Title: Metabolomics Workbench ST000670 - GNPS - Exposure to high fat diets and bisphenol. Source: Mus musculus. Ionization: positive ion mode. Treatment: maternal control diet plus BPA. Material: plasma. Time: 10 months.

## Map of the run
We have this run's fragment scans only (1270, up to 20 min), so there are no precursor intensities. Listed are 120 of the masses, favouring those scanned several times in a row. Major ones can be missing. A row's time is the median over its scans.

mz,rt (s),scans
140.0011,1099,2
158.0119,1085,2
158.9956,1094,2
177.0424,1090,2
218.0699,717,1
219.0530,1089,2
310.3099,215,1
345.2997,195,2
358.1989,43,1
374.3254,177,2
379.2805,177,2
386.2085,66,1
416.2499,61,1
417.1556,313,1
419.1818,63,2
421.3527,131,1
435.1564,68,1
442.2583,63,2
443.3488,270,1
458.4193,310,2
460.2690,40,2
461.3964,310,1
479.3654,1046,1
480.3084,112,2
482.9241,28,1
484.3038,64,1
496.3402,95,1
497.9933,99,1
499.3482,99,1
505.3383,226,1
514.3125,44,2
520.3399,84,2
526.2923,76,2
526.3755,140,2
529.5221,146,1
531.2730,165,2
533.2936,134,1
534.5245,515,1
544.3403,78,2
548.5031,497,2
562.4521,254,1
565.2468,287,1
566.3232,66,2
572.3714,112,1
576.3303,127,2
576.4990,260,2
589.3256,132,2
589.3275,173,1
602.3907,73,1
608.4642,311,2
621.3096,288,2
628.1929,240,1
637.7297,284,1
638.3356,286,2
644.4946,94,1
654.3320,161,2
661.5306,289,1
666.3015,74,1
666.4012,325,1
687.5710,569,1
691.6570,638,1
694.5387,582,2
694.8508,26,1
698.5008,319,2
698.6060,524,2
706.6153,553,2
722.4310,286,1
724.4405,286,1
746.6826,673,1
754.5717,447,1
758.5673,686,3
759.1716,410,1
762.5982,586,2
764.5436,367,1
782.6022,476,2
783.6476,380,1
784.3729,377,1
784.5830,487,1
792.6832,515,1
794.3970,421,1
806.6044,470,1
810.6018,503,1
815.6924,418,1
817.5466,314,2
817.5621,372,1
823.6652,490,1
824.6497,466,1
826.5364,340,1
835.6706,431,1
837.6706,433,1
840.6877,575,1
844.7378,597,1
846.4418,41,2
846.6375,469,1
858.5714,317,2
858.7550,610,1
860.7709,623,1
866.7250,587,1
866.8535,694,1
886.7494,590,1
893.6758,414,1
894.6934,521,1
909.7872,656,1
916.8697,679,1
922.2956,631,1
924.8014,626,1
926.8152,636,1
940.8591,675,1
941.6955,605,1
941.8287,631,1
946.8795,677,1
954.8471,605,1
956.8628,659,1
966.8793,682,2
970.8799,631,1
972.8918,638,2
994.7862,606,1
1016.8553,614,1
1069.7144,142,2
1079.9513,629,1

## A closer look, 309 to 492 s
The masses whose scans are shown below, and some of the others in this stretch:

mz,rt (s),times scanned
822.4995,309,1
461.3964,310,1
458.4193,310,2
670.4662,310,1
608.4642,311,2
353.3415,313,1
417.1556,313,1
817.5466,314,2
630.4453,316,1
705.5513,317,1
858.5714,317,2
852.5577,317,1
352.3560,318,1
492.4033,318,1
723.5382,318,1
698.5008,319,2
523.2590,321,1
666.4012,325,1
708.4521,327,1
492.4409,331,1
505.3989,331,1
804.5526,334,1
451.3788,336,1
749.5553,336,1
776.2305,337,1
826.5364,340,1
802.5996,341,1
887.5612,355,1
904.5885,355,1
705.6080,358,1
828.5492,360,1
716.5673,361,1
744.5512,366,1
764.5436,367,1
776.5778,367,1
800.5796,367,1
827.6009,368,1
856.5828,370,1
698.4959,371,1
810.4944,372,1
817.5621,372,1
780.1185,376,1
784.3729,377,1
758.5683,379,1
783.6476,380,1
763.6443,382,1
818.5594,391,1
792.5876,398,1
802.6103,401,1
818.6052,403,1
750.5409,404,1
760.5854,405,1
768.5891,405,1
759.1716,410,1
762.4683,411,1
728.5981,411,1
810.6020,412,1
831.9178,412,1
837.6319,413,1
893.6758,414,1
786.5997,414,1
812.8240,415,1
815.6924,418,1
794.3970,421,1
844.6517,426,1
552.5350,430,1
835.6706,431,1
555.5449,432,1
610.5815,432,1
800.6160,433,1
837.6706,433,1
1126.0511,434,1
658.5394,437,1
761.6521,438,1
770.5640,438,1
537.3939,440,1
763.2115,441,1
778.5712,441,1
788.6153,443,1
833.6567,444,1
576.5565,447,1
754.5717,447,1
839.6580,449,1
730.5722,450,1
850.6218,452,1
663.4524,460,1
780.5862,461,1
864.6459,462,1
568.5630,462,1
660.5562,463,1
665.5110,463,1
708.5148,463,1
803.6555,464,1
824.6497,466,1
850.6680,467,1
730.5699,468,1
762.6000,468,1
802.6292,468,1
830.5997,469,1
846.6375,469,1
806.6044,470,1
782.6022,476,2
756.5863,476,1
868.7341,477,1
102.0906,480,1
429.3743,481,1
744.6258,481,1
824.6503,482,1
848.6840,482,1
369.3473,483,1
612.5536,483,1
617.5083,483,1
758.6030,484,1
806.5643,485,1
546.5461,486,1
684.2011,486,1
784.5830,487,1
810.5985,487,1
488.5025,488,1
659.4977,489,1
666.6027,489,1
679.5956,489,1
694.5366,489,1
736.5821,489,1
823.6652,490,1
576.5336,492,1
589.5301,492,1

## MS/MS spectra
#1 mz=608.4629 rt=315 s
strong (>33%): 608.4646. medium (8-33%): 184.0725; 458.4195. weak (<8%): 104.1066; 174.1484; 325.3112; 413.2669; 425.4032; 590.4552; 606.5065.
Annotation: lysophosphatidylcholine; LPC 24:0; C32H66NO7P; [M+H]+.
Peak formulas, by exact mass: m/z 608.4646 C32H67NO7P+ precursor; m/z 590.4552 C32H65NO6P+ loss of H2O; m/z 458.4195 C27H56NO4+ loss of C5H11O3P; m/z 413.2669 C19H42O7P+ loss of C13H25N; m/z 325.3112 C21H41O2+; m/z 184.0725 C5H15NO4P+; m/z 174.1484 C9H20NO2+; m/z 104.1066 C5H14NO+

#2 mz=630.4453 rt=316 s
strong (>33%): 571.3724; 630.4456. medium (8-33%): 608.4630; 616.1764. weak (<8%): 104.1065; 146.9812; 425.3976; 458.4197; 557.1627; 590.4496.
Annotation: Appears at about the same time as scan 1, and together they fit one molecule, C32H66NO7P, as [M+H]+ there and [M+Na]+ here. Probably PC O-24:0, C32H66NO7P, as [M+Na]+.

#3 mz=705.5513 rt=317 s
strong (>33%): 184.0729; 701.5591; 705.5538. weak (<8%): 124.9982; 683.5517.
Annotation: Best ion formula, uncertain: C38H78N2O7P+.

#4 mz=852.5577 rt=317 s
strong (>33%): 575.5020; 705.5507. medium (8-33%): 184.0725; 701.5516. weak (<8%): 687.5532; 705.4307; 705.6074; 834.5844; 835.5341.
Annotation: Ion formula C43H83NO13P+; adduct and structure open. (p = 0.90). Likely class: Glycerophospholipids. A better scan would help confirm this.
Peak formulas, by exact mass: m/z 835.5341 C43H80O13P+ loss of NH3; m/z 705.5507 C39H77O10+ loss of C4H6NO3P; m/z 575.5020 C37H67O4+; m/z 184.0725 C5H15NO4P+

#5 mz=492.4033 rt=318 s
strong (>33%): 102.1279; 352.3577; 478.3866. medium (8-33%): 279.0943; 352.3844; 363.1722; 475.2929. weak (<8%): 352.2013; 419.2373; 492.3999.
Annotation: Best ion formula, uncertain: C30H54NO4+. The call may need more than this one scan. (p = 0.73).
Peak formulas, by exact mass: m/z 492.3999 C30H54NO4+ precursor; m/z 478.3866 C29H52NO4+ loss of CH2; m/z 352.3577 C23H46NO+ loss of C7H8O3

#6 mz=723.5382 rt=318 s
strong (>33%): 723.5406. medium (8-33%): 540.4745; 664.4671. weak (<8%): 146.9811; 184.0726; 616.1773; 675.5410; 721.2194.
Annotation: A weak lead: SM 34:2;O2, C39H77N2O6P, [M+Na]+. (p = 0.54).
Peak formulas, by exact mass: m/z 723.5406 C39H77N2NaO6P+ precursor; m/z 664.4671 C36H68NNaO6P+ loss of C3H9N

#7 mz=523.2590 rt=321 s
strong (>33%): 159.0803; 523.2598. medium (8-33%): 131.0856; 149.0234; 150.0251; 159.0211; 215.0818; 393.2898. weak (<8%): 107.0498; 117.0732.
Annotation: Low-mass fragments fit 131.0856 C10H11+, 107.0498 C7H7O+. Formula: undetermined. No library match.

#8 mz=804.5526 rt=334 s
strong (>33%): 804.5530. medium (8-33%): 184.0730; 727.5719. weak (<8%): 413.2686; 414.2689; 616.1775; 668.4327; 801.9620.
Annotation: Fragments are those of a phosphatidylcholine. Mass fits PC 38:7, C46H78NO8P, as [M+H]+.
Peak formulas, by exact mass: m/z 804.5530 C46H79NO8P+ precursor; m/z 184.0730 C5H15NO4P+

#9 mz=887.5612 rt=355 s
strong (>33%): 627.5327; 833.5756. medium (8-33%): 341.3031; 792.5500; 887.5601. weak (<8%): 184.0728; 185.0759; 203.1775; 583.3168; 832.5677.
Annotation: Likely formula C47H83O13P ([M+H]+, ion C47H84O13P+). (p = 0.98). Likely class: Glycerophospholipids.
Peak formulas, by exact mass: m/z 887.5601 C47H84O13P+ precursor; m/z 627.5327 C41H71O4+; m/z 341.3031 C21H41O3+

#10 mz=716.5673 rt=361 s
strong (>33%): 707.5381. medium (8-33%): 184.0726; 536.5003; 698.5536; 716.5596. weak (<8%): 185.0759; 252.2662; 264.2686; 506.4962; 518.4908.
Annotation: Ion formula C40H78NO9+; adduct and structure open. A better scan would help confirm this. Much of the strong signal is not assigned to this ion.

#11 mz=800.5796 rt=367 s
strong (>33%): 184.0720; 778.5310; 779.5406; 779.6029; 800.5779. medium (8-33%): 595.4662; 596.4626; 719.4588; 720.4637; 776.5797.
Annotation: Best ion formula, uncertain: C44H83NO9P+.

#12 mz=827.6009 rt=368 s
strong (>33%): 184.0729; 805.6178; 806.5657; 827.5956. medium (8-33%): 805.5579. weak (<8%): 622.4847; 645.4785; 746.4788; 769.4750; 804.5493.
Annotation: Best ion formula, uncertain: C47H85N2NaO6P+. This ion alone may not settle the call.

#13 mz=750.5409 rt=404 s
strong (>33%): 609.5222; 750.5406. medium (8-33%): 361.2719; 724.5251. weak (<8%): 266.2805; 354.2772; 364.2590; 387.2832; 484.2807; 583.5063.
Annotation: Likely formula C43H76NO7P ([M+H]+, ion C43H77NO7P+). (p = 0.95). Likely class: Glycerophospholipids.
Peak formulas, by exact mass: m/z 750.5406 C43H77NO7P+ precursor; m/z 724.5251 C41H75NO7P+ loss of C2H2; m/z 609.5222 C41H69O3+ loss of C2H8NO4P; m/z 583.5063 C39H67O3+ loss of C4H10NO4P; m/z 364.2590 C18H39NO4P+; m/z 361.2719 C23H37O3+

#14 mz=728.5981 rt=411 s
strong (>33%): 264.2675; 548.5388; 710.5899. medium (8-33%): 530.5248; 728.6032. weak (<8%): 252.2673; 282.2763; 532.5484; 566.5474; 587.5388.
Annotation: Likely formula C42H81NO8 ([M+H]+, ion C42H82NO8+). (p = 0.99). Likely class: Sphingolipids.
Peak formulas, by exact mass: m/z 728.6032 C42H82NO8+ precursor; m/z 710.5899 C42H80NO7+ loss of H2O; m/z 587.5388 C39H71O3+; m/z 566.5474 C36H72NO3+ loss of C6H10O5; m/z 548.5388 C36H70NO2+ loss of C6H12O6; m/z 264.2675 C18H34N+

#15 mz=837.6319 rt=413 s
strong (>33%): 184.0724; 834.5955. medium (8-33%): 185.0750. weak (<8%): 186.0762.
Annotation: A weak lead: PC 36:1;O2, C44H86NO10P, [M+NH4]+.

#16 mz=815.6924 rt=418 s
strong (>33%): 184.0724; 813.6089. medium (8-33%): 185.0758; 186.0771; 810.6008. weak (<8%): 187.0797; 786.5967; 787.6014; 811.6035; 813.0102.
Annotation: Ion formula C47H96N2O6P+; adduct and structure open.

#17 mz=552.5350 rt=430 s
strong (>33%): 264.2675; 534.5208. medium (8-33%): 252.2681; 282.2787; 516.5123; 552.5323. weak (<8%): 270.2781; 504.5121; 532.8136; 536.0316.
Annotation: ceramide; Cer 18:1;O2/17:0; C35H69NO3; [M+H]+.
Peak formulas, by exact mass: m/z 552.5323 C35H70NO3+ precursor; m/z 534.5208 C35H68NO2+ loss of H2O; m/z 516.5123 C35H66NO+ loss of 2 H2O; m/z 504.5121 C34H66NO+ loss of CH4O2; m/z 282.2787 C18H36NO+; m/z 264.2675 C18H34N+; m/z 252.2681 C17H34N+

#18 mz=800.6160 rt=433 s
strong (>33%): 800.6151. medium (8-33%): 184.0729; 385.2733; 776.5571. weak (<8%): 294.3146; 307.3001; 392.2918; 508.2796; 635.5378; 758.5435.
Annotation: Level 4: C45H87NO8P+.
Peak formulas, by exact mass: m/z 800.6151 C45H87NO8P+ precursor; m/z 184.0729 C5H15NO4P+

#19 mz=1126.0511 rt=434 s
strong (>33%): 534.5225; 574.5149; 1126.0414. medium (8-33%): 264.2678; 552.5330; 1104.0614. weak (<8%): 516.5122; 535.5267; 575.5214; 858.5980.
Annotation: Comes out with scan 17, and together they fit one molecule, C35H69NO3, as [M+H]+ there and [2M+Na]+ here. That would make the ion C70H138N2NaO6+.

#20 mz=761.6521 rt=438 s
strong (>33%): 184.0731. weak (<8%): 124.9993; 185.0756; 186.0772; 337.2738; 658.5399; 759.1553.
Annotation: [M+H]+ of SM 38:0;O2, C43H89N2O6P (rule-based lipid annotation).
Peak formulas, by exact mass: m/z 184.0731 C5H15NO4P+

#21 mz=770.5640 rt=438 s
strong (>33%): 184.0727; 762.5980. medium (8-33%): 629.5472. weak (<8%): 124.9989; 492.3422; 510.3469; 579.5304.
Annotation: Ion formula C43H81NO8P+; adduct and structure open. (p = 0.99). Likely class: Glycerophospholipids.
Peak formulas, by exact mass: m/z 629.5472 C41H73O4+ loss of C2H8NO4P; m/z 184.0727 C5H15NO4P+

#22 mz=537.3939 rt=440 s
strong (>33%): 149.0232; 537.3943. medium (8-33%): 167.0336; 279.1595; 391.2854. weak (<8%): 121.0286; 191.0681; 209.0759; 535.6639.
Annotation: Ion formula C35H53O4+; adduct and structure open. (p = 0.97).
Peak formulas, by exact mass: m/z 537.3943 C35H53O4+ precursor; m/z 391.2854 C24H39O4+ loss of C11H14; m/z 279.1595 C16H23O4+; m/z 167.0336 C8H7O4+; m/z 149.0232 C8H5O3+

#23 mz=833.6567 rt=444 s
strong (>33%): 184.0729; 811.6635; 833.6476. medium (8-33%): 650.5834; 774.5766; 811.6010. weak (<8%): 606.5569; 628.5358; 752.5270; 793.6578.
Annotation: Ion formula C47H91N2NaO6P+; adduct and structure open. (p = 0.95). Likely class: Sphingolipids.
Peak formulas, by exact mass: m/z 833.6476 C47H91N2NaO6P+ precursor; m/z 774.5766 C44H82NNaO6P+ loss of C3H9N; m/z 628.5358 C35H76NNaO4P+

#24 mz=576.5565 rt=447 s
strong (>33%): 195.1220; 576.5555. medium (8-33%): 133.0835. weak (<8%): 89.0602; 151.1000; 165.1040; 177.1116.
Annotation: Likely formula C34H70O5 ([M+NH4]+, ion C34H74NO5+). (p = 0.79).
Possible structures for C34H70O5 [M+NH4]+ (probability): CCCCCCCCCCCCCCCCCCCCCCCCCCOCCOCCOCCOCCO (in silico) 15%; CCCCCCCCCCCCCOCCOCCOCCOCCOCCCCCCCCCCCCC 5%; something else 80%
Peak formulas, by exact mass: m/z 576.5555 C34H74NO5+ precursor; m/z 195.1220 C8H19O5+

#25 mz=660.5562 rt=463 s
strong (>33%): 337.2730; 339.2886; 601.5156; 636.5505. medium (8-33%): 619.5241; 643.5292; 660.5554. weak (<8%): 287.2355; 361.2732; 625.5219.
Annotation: DG 38:5, C41H70O5, [M+NH4]+; diacylglycerol by its class-specific fragments.
Peak formulas, by exact mass: m/z 660.5554 C41H74NO5+ precursor; m/z 643.5292 C41H71O5+ loss of NH3; m/z 625.5219 C41H69O4+ loss of H2O + NH3; m/z 601.5156 C39H69O4+ loss of C2H5NO; m/z 361.2732 C23H37O3+; m/z 339.2886 C21H39O3+; m/z 337.2730 C21H37O3+; m/z 287.2355 C20H31O+

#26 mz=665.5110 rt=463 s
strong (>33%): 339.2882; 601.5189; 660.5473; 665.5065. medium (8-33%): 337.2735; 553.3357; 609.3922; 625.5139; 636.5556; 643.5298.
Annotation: Appears at about the same time as scan 25, and together they fit one molecule, C41H70O5, as [M+NH4]+ there and [M+Na]+ here. So this ion is probably C41H70NaO5+.
Peak formulas, by exact mass: m/z 665.5065 C41H70NaO5+ precursor; m/z 337.2735 C21H37O3+

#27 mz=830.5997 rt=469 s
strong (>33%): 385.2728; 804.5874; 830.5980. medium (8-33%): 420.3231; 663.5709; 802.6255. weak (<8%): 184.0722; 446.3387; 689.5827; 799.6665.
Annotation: Best ion formula, uncertain: C49H85NO7P+.
Peak formulas, by exact mass: m/z 830.5980 C49H85NO7P+ precursor; m/z 804.5874 C47H83NO7P+ loss of C2H2; m/z 184.0722 C5H15NO4P+

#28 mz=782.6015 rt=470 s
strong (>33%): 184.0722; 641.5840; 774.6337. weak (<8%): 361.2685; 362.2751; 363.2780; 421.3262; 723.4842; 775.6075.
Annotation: Best ion formula, uncertain: C45H85NO7P+. (p = 0.56).
Peak formulas, by exact mass: m/z 641.5840 C43H77O3+ loss of C2H8NO4P; m/z 184.0722 C5H15NO4P+

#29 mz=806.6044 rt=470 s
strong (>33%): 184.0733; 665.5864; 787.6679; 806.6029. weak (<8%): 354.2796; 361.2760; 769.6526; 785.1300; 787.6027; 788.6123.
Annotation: Best ion formula, uncertain: C47H85NO7P+. A better scan would help confirm this. (p = 0.70).
Peak formulas, by exact mass: m/z 806.6029 C47H85NO7P+ precursor; m/z 665.5864 C45H77O3+ loss of C2H8NO4P; m/z 184.0733 C5H15NO4P+

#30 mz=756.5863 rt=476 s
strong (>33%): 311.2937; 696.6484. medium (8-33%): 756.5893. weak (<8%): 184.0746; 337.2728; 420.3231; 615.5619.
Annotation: Ion formula C43H83NO7P+; adduct and structure open. A better scan would help confirm this. Much of the strong signal is not assigned to this ion.

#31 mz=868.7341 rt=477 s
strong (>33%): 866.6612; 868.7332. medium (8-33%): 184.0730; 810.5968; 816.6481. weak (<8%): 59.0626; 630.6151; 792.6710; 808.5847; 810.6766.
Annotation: Best ion formula, uncertain: C55H98NO6+. A better scan would help confirm this. Much of the strong signal is not assigned to this ion.

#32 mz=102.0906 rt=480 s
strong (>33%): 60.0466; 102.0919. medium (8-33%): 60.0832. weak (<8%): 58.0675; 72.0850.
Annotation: Best ion formula, uncertain: C5H12NO+.

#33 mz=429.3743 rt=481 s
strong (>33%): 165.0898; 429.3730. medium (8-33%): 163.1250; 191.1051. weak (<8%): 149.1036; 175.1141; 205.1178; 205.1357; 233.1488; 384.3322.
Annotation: Best ion formula, uncertain: C29H49O2+. (p = 0.73).
Peak formulas, by exact mass: m/z 429.3730 C29H49O2+ precursor; m/z 191.1051 C12H15O2+; m/z 165.0898 C10H13O2+

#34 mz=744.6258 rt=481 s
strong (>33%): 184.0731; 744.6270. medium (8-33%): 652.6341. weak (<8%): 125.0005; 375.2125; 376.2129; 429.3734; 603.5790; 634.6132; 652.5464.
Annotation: Best ion formula, uncertain: C43H87NO6P+. (p = 0.77).
Possible structures for C43H87NO6P [M]+ (probability): CCCCCCCCCCCCCCCCCC(=O)C(COP(=O)(O)OCC[N+](C)(C)C)C(=O)CCCCCCCCCCCCCCCCC 11%; something else 89%
Peak formulas, by exact mass: m/z 744.6270 C43H87NO6P+ precursor; m/z 634.6132 C41H80NO3+ loss of C2H7O3P; m/z 184.0731 C5H15NO4P+

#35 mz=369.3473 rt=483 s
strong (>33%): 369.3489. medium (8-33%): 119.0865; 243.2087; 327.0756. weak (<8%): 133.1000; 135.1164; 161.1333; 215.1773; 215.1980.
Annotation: Low-mass fragments fit 161.1333 C12H17+, 135.1164 C10H15+. Formula: undetermined. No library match.

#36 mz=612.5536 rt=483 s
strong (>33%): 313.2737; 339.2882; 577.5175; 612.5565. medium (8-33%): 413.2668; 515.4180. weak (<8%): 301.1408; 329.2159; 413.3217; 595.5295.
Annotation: Level 3: DG 16:0_18:1 | C37H70O5 | [M+NH4]+.
Peak formulas, by exact mass: m/z 612.5565 C37H74NO5+ precursor; m/z 595.5295 C37H71O5+ loss of NH3; m/z 577.5175 C37H69O4+ loss of H2O + NH3; m/z 339.2882 C21H39O3+; m/z 313.2737 C19H37O3+

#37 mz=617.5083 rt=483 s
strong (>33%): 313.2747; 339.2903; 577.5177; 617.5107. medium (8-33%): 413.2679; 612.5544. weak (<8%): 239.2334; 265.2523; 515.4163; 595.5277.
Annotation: Appears at about the same time as scan 36, and together they fit one molecule, C37H70O5, as [M+NH4]+ there and [M+Na]+ here. Without that clue: Formula candidates: C34H69N2O7+ 0.10. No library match.

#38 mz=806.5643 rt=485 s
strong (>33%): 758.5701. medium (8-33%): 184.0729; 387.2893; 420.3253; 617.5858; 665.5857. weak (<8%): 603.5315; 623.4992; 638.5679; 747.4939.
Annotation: Best ion formula, uncertain: C46H81NO8P+.

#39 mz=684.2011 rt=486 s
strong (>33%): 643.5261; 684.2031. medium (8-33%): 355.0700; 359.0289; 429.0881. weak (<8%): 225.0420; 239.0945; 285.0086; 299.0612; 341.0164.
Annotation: Likely siloxane background ion. (p = 0.95)

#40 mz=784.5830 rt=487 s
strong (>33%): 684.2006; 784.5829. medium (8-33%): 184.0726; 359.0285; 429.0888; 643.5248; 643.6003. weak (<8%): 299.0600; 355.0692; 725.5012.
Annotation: Best ion formula, uncertain: C44H83NO8P+.

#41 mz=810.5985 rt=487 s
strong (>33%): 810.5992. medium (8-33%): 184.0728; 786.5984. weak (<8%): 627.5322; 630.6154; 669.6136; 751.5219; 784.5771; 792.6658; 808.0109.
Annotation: Ion formula C46H85NO8P+; adduct and structure open.

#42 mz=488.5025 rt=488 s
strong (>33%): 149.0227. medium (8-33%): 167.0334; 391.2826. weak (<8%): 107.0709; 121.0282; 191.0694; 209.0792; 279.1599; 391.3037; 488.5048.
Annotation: Ion formula C30H66NO3+; adduct and structure open. A better scan would help confirm this.

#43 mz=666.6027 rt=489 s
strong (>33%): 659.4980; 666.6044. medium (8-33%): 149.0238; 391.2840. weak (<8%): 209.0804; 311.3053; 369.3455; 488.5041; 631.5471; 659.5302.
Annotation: Ion formula C41H80NO5+; adduct and structure open. A better scan would help confirm this.

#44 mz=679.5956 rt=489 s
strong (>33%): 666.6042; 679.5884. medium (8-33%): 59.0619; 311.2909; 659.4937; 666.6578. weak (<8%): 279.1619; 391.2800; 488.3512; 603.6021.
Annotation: Likely inorganic or metal-containing ion. A better scan would help confirm this. (p = 0.78)

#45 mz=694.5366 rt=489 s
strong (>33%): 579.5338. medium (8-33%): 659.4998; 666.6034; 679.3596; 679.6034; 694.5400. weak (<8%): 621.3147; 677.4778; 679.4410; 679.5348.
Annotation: Ion formula C37H77NO8P+; adduct and structure open.

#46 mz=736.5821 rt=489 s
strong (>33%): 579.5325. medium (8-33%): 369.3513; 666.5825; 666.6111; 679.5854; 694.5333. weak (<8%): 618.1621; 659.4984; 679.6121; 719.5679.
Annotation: Best ion formula, uncertain: C47H78NO5+. A better scan would help confirm this. (p = 0.62).
Peak formulas, by exact mass: m/z 666.5825 C44H76NO3+ loss of C3H2O2; m/z 659.4984 C44H67O4+; m/z 579.5325 C37H71O4+ loss of C10H7NO; m/z 369.3513 C27H45+

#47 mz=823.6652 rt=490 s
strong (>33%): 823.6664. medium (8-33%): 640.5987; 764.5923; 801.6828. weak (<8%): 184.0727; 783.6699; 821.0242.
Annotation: Best ion formula, uncertain: C46H93N2NaO6P+. (p = 0.86).
Peak formulas, by exact mass: m/z 823.6664 C46H93N2NaO6P+ precursor; m/z 764.5923 C43H84NNaO6P+ loss of C3H9N

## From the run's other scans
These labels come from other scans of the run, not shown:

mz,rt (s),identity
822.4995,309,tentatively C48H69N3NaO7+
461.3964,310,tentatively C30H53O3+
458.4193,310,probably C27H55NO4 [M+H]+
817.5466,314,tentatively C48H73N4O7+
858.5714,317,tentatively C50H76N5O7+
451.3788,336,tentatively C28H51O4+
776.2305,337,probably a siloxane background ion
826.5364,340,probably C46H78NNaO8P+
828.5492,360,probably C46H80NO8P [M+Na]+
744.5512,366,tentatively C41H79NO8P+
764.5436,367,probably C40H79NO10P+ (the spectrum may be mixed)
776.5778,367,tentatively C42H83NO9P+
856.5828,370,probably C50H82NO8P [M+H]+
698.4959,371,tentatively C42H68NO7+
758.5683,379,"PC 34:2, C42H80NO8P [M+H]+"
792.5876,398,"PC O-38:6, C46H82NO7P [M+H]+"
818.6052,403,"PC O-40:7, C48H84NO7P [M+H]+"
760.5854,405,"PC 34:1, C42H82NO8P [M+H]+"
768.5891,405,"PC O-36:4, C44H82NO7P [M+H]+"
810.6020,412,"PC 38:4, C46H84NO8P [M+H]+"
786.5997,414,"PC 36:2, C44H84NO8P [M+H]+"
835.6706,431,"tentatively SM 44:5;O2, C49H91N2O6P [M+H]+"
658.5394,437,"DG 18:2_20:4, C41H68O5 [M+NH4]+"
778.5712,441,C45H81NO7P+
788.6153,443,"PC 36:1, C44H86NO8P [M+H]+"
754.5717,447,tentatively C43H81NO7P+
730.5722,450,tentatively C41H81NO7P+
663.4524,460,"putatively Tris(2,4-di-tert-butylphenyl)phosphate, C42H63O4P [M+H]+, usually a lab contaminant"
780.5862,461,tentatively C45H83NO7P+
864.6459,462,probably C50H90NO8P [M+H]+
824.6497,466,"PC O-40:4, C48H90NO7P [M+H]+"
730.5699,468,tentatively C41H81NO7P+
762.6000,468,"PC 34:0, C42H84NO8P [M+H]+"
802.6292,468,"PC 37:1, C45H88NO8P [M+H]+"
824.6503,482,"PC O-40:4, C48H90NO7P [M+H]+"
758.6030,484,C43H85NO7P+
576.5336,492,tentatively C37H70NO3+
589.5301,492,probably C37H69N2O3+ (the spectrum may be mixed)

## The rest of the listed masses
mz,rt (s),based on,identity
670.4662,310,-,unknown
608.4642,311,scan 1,"LPC 24:0, C32H66NO7P [M+H]+"
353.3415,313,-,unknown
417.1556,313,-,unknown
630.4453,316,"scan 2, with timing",probably [M+Na]+ of the molecule that gives 608.4642 (LPC 24:0)
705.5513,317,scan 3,tentatively C38H78N2O7P+
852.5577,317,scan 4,probably C43H83NO13P+
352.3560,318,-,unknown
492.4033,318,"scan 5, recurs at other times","tentatively C30H54NO4+ (perhaps background, or a peak's tail)"
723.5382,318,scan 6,"tentatively SM 34:2;O2, C39H77N2O6P [M+Na]+"
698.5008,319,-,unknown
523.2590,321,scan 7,unknown
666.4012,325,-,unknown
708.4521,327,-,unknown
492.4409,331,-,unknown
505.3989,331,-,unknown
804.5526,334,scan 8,"PC 38:7, C46H78NO8P [M+H]+"
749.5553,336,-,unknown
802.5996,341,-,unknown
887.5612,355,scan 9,probably C47H83O13P [M+H]+
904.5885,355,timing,probably [M+NH4]+ of the molecule that gives 887.5612 (C47H83O13P)
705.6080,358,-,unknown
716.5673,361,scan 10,probably C40H78NO9+ (the spectrum may be mixed)
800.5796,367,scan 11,tentatively C44H83NO9P+
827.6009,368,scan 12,tentatively C47H85N2NaO6P+
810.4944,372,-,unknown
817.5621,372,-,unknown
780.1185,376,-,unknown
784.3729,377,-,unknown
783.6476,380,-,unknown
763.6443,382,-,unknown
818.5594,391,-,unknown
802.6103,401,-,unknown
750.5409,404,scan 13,probably C43H76NO7P [M+H]+
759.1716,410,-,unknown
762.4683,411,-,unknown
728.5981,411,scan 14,probably C42H81NO8 [M+H]+
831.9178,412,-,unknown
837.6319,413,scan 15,"tentatively PC 36:1;O2, C44H86NO10P [M+NH4]+"
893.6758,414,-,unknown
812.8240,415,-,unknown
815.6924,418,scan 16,probably C47H96N2O6P+
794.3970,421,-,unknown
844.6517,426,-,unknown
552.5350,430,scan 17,"Cer 18:1;O2/17:0, C35H69NO3 [M+H]+"
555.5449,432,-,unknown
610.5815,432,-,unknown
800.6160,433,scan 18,C45H87NO8P+
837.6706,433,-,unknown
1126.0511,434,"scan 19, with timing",probably [2M+Na]+ of the molecule that gives 552.5350 (Cer 18:1;O2/17:0)
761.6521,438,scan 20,"SM 38:0;O2, C43H89N2O6P [M+H]+"
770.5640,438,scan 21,C43H81NO8P+
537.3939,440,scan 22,C35H53O4+
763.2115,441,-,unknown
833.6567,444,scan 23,C47H91N2NaO6P+
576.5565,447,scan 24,probably C34H70O5 [M+NH4]+
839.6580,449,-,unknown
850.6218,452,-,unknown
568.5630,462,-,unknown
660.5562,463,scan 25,"DG 38:5, C41H70O5 [M+NH4]+"
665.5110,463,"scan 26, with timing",probably [M+Na]+ of the molecule that gives 660.5562 (DG 38:5)
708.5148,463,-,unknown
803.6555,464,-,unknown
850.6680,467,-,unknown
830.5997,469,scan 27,tentatively C49H85NO7P+
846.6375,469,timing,probably [M+Na]+ of the molecule that gives 824.6497 (PC O-40:4)
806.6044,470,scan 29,tentatively C47H85NO7P+
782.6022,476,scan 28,tentatively C45H85NO7P+
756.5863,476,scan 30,probably C43H83NO7P+ (the spectrum may be mixed)
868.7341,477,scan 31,tentatively C55H98NO6+ (the spectrum may be mixed)
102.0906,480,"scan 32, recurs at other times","tentatively C5H12NO+ (perhaps background, or a peak's tail)"
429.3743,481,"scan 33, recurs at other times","tentatively C29H49O2+ (perhaps background, or a peak's tail)"
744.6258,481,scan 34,tentatively C43H87NO6P+
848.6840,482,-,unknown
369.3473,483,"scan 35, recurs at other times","unknown (perhaps background, or a peak's tail)"
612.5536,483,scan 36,"DG 16:0_18:1, C37H70O5 [M+NH4]+"
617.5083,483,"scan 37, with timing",probably [M+Na]+ of the molecule that gives 612.5536 (DG 16:0_18:1)
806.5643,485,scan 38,tentatively C46H81NO8P+
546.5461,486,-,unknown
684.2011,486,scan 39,probably a siloxane background ion
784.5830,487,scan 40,tentatively C44H83NO8P+
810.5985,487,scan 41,probably C46H85NO8P+
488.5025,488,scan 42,probably C30H66NO3+
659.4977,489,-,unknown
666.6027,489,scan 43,probably C41H80NO5+
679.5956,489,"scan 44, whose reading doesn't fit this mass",unknown
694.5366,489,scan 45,probably C37H77NO8P+
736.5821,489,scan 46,tentatively C47H78NO5+
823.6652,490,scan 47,tentatively C46H93N2NaO6P+

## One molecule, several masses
- At 311 s, 2 masses probably come from one molecule, LPC 24:0 (C32H66NO7P): 608.4642 [M+H]+ and 630.4453 [M+Na]+.
- At 355 s, 2 masses probably come from one molecule, C47H83O13P: 887.5612 [M+H]+ and 904.5885 [M+NH4]+.
- At 430 s, 2 masses probably come from one molecule, Cer 18:1;O2/17:0 (C35H69NO3): 552.5350 [M+H]+ and 1126.0511 [2M+Na]+.
- At 463 s, 2 masses probably come from one molecule, DG 38:5 (C41H70O5): 660.5562 [M+NH4]+ and 665.5110 [M+Na]+.
- At 466 s, 2 masses probably come from one molecule, PC O-40:4 (C48H90NO7P): 824.6497 [M+H]+ and 846.6375 [M+Na]+.
- At 483 s, 2 masses probably come from one molecule, DG 16:0_18:1 (C37H70O5): 612.5536 [M+NH4]+ and 617.5083 [M+Na]+.